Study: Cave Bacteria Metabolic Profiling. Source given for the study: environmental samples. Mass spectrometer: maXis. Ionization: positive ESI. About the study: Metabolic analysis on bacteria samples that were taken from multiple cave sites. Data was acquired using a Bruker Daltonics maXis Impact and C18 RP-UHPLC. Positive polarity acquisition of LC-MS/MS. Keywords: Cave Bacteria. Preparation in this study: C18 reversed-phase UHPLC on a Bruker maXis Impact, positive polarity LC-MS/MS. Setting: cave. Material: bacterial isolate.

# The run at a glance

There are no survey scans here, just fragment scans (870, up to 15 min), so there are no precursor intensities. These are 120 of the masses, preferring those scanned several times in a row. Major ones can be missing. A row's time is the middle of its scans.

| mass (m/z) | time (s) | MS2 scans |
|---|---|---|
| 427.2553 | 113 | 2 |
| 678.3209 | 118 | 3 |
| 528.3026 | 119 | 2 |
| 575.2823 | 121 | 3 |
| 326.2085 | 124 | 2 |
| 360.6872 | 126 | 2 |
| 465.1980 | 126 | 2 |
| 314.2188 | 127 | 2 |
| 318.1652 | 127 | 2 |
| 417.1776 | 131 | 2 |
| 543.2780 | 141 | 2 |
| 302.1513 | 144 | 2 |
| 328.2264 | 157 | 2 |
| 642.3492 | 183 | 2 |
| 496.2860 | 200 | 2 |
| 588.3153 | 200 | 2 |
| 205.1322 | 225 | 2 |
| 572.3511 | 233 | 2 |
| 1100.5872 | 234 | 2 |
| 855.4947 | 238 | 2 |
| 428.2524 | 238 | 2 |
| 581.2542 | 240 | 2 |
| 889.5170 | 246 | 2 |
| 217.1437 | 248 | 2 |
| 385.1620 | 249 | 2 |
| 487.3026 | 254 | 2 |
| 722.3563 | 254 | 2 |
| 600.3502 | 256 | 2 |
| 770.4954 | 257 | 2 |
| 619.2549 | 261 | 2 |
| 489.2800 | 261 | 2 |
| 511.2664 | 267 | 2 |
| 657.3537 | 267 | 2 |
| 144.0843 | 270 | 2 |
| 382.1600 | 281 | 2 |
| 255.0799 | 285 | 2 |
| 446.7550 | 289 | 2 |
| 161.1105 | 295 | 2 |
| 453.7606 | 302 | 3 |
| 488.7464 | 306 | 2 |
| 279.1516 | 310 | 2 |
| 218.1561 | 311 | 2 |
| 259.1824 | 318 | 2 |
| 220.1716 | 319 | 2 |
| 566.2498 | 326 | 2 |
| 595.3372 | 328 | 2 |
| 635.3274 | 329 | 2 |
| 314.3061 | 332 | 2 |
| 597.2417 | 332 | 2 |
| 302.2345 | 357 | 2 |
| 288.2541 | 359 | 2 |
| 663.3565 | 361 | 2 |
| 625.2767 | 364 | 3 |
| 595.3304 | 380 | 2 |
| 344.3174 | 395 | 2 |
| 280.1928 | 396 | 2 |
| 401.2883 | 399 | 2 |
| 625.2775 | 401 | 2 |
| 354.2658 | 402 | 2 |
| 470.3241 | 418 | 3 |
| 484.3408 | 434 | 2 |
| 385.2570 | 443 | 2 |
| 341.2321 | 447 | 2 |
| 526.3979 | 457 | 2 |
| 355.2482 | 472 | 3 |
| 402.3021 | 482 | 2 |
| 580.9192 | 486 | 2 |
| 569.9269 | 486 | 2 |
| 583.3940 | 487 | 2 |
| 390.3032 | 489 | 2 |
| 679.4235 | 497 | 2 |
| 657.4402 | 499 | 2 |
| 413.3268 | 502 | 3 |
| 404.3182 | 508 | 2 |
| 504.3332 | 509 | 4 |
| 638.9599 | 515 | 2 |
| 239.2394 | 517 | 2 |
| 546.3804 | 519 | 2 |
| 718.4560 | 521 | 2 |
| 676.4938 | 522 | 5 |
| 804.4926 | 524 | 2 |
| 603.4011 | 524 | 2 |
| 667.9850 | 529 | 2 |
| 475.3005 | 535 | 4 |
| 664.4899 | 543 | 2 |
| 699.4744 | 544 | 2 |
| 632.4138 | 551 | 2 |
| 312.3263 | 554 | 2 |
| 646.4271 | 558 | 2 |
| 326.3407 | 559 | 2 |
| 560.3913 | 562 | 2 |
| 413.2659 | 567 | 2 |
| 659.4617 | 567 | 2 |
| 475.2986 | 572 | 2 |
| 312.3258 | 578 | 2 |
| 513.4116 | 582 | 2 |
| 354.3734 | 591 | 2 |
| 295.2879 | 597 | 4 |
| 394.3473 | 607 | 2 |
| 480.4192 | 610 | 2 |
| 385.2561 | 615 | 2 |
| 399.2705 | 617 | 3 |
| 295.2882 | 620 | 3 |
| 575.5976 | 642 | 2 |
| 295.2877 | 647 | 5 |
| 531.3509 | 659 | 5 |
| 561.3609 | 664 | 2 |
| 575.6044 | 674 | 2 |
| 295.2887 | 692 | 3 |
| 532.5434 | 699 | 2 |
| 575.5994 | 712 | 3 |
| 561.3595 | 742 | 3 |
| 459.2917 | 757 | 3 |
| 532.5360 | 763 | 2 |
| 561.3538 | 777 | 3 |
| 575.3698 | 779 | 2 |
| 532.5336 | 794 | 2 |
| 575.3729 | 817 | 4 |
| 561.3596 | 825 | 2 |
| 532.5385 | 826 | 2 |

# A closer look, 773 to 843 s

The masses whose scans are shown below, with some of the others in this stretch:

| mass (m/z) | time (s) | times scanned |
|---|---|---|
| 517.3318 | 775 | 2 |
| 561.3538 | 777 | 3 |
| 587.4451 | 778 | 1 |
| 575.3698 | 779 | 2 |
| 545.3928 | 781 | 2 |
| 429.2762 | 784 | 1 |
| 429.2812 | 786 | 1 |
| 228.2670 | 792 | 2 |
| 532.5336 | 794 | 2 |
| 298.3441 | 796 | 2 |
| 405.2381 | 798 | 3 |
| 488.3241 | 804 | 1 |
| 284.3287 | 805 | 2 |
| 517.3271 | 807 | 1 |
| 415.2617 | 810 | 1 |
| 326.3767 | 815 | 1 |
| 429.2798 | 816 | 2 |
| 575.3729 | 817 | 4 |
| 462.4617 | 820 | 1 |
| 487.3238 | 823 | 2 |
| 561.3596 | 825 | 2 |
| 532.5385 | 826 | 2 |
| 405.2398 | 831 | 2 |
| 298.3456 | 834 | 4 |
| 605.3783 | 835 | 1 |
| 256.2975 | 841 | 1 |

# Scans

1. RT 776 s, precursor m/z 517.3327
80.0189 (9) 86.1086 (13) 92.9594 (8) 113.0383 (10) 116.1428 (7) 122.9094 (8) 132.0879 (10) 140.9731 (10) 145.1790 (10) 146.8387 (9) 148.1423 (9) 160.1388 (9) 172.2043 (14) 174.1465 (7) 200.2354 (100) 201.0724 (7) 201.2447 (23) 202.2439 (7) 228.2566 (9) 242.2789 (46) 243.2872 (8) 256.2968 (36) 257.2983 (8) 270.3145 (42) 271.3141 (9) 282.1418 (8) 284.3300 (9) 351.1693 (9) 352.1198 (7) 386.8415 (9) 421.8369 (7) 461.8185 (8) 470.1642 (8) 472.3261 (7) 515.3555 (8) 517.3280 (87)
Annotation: Fragments with one fitting formula: 172.2043 C11H26N+, 116.1428 C7H18N+.

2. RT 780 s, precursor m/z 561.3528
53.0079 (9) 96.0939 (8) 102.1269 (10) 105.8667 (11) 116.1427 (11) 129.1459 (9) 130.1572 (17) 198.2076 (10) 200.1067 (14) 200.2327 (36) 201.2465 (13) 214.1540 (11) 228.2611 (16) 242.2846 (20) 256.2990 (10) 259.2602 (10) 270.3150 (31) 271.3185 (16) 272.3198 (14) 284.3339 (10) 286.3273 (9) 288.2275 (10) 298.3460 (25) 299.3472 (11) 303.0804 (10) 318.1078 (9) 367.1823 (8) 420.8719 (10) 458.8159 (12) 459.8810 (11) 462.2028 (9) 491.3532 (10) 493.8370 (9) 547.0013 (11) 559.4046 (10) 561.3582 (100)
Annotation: Fragments with one fitting formula: 116.1427 C7H18N+, 102.1269 C6H16N+.

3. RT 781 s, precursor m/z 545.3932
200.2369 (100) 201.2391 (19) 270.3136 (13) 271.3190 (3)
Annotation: Ranked ion formulas (unconfirmed): C32H53N2O5+, score 0.09.

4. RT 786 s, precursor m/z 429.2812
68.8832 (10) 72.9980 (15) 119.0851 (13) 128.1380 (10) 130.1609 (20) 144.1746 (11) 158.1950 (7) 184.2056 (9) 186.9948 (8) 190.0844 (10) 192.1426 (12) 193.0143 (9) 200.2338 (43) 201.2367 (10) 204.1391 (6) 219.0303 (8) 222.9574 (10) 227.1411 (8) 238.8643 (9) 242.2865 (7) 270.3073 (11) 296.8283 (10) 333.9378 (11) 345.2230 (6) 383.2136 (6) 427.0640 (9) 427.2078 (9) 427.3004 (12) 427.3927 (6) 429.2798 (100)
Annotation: Fragments with one fitting formula: 144.1746 C9H22N+, 130.1609 C8H20N+.

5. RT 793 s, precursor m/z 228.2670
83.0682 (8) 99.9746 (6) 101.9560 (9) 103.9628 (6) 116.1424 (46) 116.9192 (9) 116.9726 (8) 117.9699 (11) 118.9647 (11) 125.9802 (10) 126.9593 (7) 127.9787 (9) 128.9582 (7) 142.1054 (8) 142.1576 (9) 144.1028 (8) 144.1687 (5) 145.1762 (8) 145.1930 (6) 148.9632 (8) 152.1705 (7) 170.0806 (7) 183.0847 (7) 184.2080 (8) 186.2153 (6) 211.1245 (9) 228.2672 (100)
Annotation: Ion formula probably C15H34N+. This scan alone may not settle the call.

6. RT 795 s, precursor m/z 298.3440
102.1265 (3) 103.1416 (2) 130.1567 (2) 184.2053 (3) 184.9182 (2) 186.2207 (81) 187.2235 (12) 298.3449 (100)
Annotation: Ranked ion formulas (unconfirmed): C20H44N+, score 0.21.

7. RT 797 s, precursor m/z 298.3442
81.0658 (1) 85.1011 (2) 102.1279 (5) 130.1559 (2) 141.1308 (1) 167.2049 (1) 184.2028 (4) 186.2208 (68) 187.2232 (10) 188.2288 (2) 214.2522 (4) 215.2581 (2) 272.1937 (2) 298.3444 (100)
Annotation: Fragments with one fitting formula: 102.1279 C6H16N+. Ranked ion formulas (unconfirmed): C20H44N+, score 0.26.

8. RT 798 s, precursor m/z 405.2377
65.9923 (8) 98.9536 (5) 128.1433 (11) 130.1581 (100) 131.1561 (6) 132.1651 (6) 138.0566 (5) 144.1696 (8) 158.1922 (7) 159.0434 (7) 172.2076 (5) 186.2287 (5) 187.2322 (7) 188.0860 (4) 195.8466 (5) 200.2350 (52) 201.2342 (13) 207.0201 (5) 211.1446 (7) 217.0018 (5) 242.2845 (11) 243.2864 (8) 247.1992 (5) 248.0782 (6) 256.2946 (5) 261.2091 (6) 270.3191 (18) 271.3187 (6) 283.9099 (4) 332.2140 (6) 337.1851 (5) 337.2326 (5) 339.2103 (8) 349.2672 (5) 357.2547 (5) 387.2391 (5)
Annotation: Fragments with one fitting formula: 172.2076 C11H26N+, 158.1922 C10H24N+, 131.1561 C7H19N2+, 130.1581 C8H20N+, 128.1433 C8H18N+.

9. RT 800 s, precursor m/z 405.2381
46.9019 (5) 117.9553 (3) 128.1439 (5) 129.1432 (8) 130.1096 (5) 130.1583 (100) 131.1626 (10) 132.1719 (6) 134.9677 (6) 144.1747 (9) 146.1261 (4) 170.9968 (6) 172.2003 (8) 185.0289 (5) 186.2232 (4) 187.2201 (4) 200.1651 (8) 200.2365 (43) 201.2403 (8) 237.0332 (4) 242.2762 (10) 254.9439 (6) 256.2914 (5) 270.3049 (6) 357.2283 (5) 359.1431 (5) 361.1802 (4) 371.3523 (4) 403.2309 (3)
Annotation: Fragments with one fitting formula: 144.1747 C9H22N+, 130.1583 C8H20N+, 128.1439 C8H18N+.

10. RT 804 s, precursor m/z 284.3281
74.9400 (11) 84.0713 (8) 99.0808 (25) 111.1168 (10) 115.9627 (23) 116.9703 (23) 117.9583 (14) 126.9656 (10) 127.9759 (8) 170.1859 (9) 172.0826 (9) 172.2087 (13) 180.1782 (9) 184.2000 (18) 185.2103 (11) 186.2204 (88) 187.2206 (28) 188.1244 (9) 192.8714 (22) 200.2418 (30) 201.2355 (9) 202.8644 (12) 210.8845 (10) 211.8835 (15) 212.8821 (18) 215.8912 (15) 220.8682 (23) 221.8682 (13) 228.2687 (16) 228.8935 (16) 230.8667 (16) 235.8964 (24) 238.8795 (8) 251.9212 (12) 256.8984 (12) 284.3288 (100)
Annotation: Not annotated.

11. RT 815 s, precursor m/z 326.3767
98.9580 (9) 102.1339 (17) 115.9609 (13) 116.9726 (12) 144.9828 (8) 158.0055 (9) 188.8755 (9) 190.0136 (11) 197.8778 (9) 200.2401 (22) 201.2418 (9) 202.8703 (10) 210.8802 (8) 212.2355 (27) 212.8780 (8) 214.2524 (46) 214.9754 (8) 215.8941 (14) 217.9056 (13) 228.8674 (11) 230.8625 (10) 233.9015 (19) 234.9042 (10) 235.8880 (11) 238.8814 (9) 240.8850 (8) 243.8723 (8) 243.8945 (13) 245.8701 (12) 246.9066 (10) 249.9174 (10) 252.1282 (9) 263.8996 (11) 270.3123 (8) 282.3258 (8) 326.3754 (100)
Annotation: Ion formula probably C22H48N+. Some main peaks are unassigned, so the spectrum may be mixed.

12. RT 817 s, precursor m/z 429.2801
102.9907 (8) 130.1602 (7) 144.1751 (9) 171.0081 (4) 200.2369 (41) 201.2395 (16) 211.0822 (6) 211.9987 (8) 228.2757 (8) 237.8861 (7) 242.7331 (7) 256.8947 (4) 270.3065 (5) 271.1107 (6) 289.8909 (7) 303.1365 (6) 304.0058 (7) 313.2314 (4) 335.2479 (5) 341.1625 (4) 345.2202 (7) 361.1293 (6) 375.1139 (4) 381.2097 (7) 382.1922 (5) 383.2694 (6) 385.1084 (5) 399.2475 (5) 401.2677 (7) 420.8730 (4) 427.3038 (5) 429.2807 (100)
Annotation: Fragments with one fitting formula: 144.1751 C9H22N+, 130.1602 C8H20N+.

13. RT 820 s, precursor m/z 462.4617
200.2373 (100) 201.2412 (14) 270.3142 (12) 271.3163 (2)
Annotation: Ranked ion formulas (unconfirmed): C31H60NO+, score 0.43.

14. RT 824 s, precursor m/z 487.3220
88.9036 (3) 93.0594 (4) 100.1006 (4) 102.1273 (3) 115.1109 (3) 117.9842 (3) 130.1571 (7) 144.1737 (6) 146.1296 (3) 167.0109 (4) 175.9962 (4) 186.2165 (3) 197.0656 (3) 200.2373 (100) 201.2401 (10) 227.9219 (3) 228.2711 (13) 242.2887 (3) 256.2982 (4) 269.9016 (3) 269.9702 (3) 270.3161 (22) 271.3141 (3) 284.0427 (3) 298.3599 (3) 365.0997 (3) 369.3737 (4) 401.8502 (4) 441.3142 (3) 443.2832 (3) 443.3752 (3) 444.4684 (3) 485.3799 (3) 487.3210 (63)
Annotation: Fragments with one fitting formula: 144.1737 C9H22N+. Ranked ion formulas (unconfirmed): C25H47N2O5S+, score 0.09.

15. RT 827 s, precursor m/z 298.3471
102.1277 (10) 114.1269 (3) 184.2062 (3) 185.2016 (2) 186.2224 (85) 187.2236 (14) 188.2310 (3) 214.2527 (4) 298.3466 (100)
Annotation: Fragments with one fitting formula: 102.1277 C6H16N+. Ranked ion formulas (unconfirmed): C20H44N+, score 0.38.

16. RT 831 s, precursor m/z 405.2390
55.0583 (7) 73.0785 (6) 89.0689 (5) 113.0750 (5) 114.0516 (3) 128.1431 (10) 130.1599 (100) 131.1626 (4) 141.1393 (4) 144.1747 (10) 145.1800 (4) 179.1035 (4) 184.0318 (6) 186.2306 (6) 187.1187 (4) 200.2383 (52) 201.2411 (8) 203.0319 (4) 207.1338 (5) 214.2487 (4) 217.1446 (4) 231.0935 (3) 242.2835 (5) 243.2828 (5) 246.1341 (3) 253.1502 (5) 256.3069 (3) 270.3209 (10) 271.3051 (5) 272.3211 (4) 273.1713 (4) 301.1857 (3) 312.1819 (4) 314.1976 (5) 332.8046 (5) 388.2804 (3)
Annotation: Fragments with one fitting formula: 144.1747 C9H22N+, 130.1599 C8H20N+, 128.1431 C8H18N+.

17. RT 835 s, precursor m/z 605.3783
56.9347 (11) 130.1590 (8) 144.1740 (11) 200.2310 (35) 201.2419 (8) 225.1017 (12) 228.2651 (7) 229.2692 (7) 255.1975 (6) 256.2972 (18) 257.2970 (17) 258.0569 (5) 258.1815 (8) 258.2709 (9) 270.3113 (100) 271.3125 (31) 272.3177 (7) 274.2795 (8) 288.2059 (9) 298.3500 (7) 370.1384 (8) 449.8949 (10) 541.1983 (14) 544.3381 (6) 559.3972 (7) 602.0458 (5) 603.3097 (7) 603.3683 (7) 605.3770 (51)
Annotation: Fragments with one fitting formula: 144.1740 C9H22N+, 130.1590 C8H20N+.

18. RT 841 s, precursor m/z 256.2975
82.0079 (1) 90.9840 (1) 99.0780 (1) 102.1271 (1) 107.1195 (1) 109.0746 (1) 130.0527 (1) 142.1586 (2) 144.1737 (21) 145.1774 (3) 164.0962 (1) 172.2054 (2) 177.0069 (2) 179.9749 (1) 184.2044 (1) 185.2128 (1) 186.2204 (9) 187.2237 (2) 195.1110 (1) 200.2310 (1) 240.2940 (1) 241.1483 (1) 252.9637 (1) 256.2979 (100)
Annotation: Composition C17H38N+; not identified further. (p = 1.00). Class: Organonitrogen compounds.
Peak formulas, by exact mass:
- 256.2979 precursor
- 186.2204 C12H28N+
- 184.2044 C12H26N+
- 172.2054 C11H26N+
- 144.1737 C9H22N+
- 142.1586 C9H20N+
- 102.1271 C6H16N+

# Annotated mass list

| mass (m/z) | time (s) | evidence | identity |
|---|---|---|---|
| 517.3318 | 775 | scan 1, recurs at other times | unknown (perhaps background, or a peak's tail) |
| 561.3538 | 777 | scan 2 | unknown |
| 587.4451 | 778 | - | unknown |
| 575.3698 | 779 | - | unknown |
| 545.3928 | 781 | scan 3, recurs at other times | unknown (perhaps background, or a peak's tail) |
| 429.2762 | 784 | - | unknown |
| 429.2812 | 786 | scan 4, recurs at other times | unknown (perhaps background, or a peak's tail) |
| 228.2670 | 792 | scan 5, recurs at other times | tentatively C15H34N+ (perhaps background, or a peak's tail) |
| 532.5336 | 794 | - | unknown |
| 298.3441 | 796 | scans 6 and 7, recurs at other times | unknown (perhaps background, or a peak's tail) |
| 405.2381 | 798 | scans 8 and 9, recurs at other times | unknown (perhaps background, or a peak's tail) |
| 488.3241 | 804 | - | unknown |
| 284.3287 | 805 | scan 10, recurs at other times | unknown (perhaps background, or a peak's tail) |
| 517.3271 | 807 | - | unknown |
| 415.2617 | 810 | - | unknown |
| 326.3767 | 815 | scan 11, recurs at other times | tentatively C22H48N+ (the spectrum may be mixed) (perhaps background, or a peak's tail) |
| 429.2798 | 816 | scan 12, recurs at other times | unknown (perhaps background, or a peak's tail) |
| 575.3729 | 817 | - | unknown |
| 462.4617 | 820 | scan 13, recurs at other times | unknown (perhaps background, or a peak's tail) |
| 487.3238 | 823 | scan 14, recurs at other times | unknown (perhaps background, or a peak's tail) |
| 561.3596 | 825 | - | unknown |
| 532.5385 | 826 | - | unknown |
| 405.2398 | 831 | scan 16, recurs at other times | unknown (perhaps background, or a peak's tail) |
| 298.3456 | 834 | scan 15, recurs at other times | unknown (perhaps background, or a peak's tail) |
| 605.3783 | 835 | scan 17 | unknown |
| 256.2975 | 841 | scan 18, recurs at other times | C17H38N+ (perhaps background, or a peak's tail) |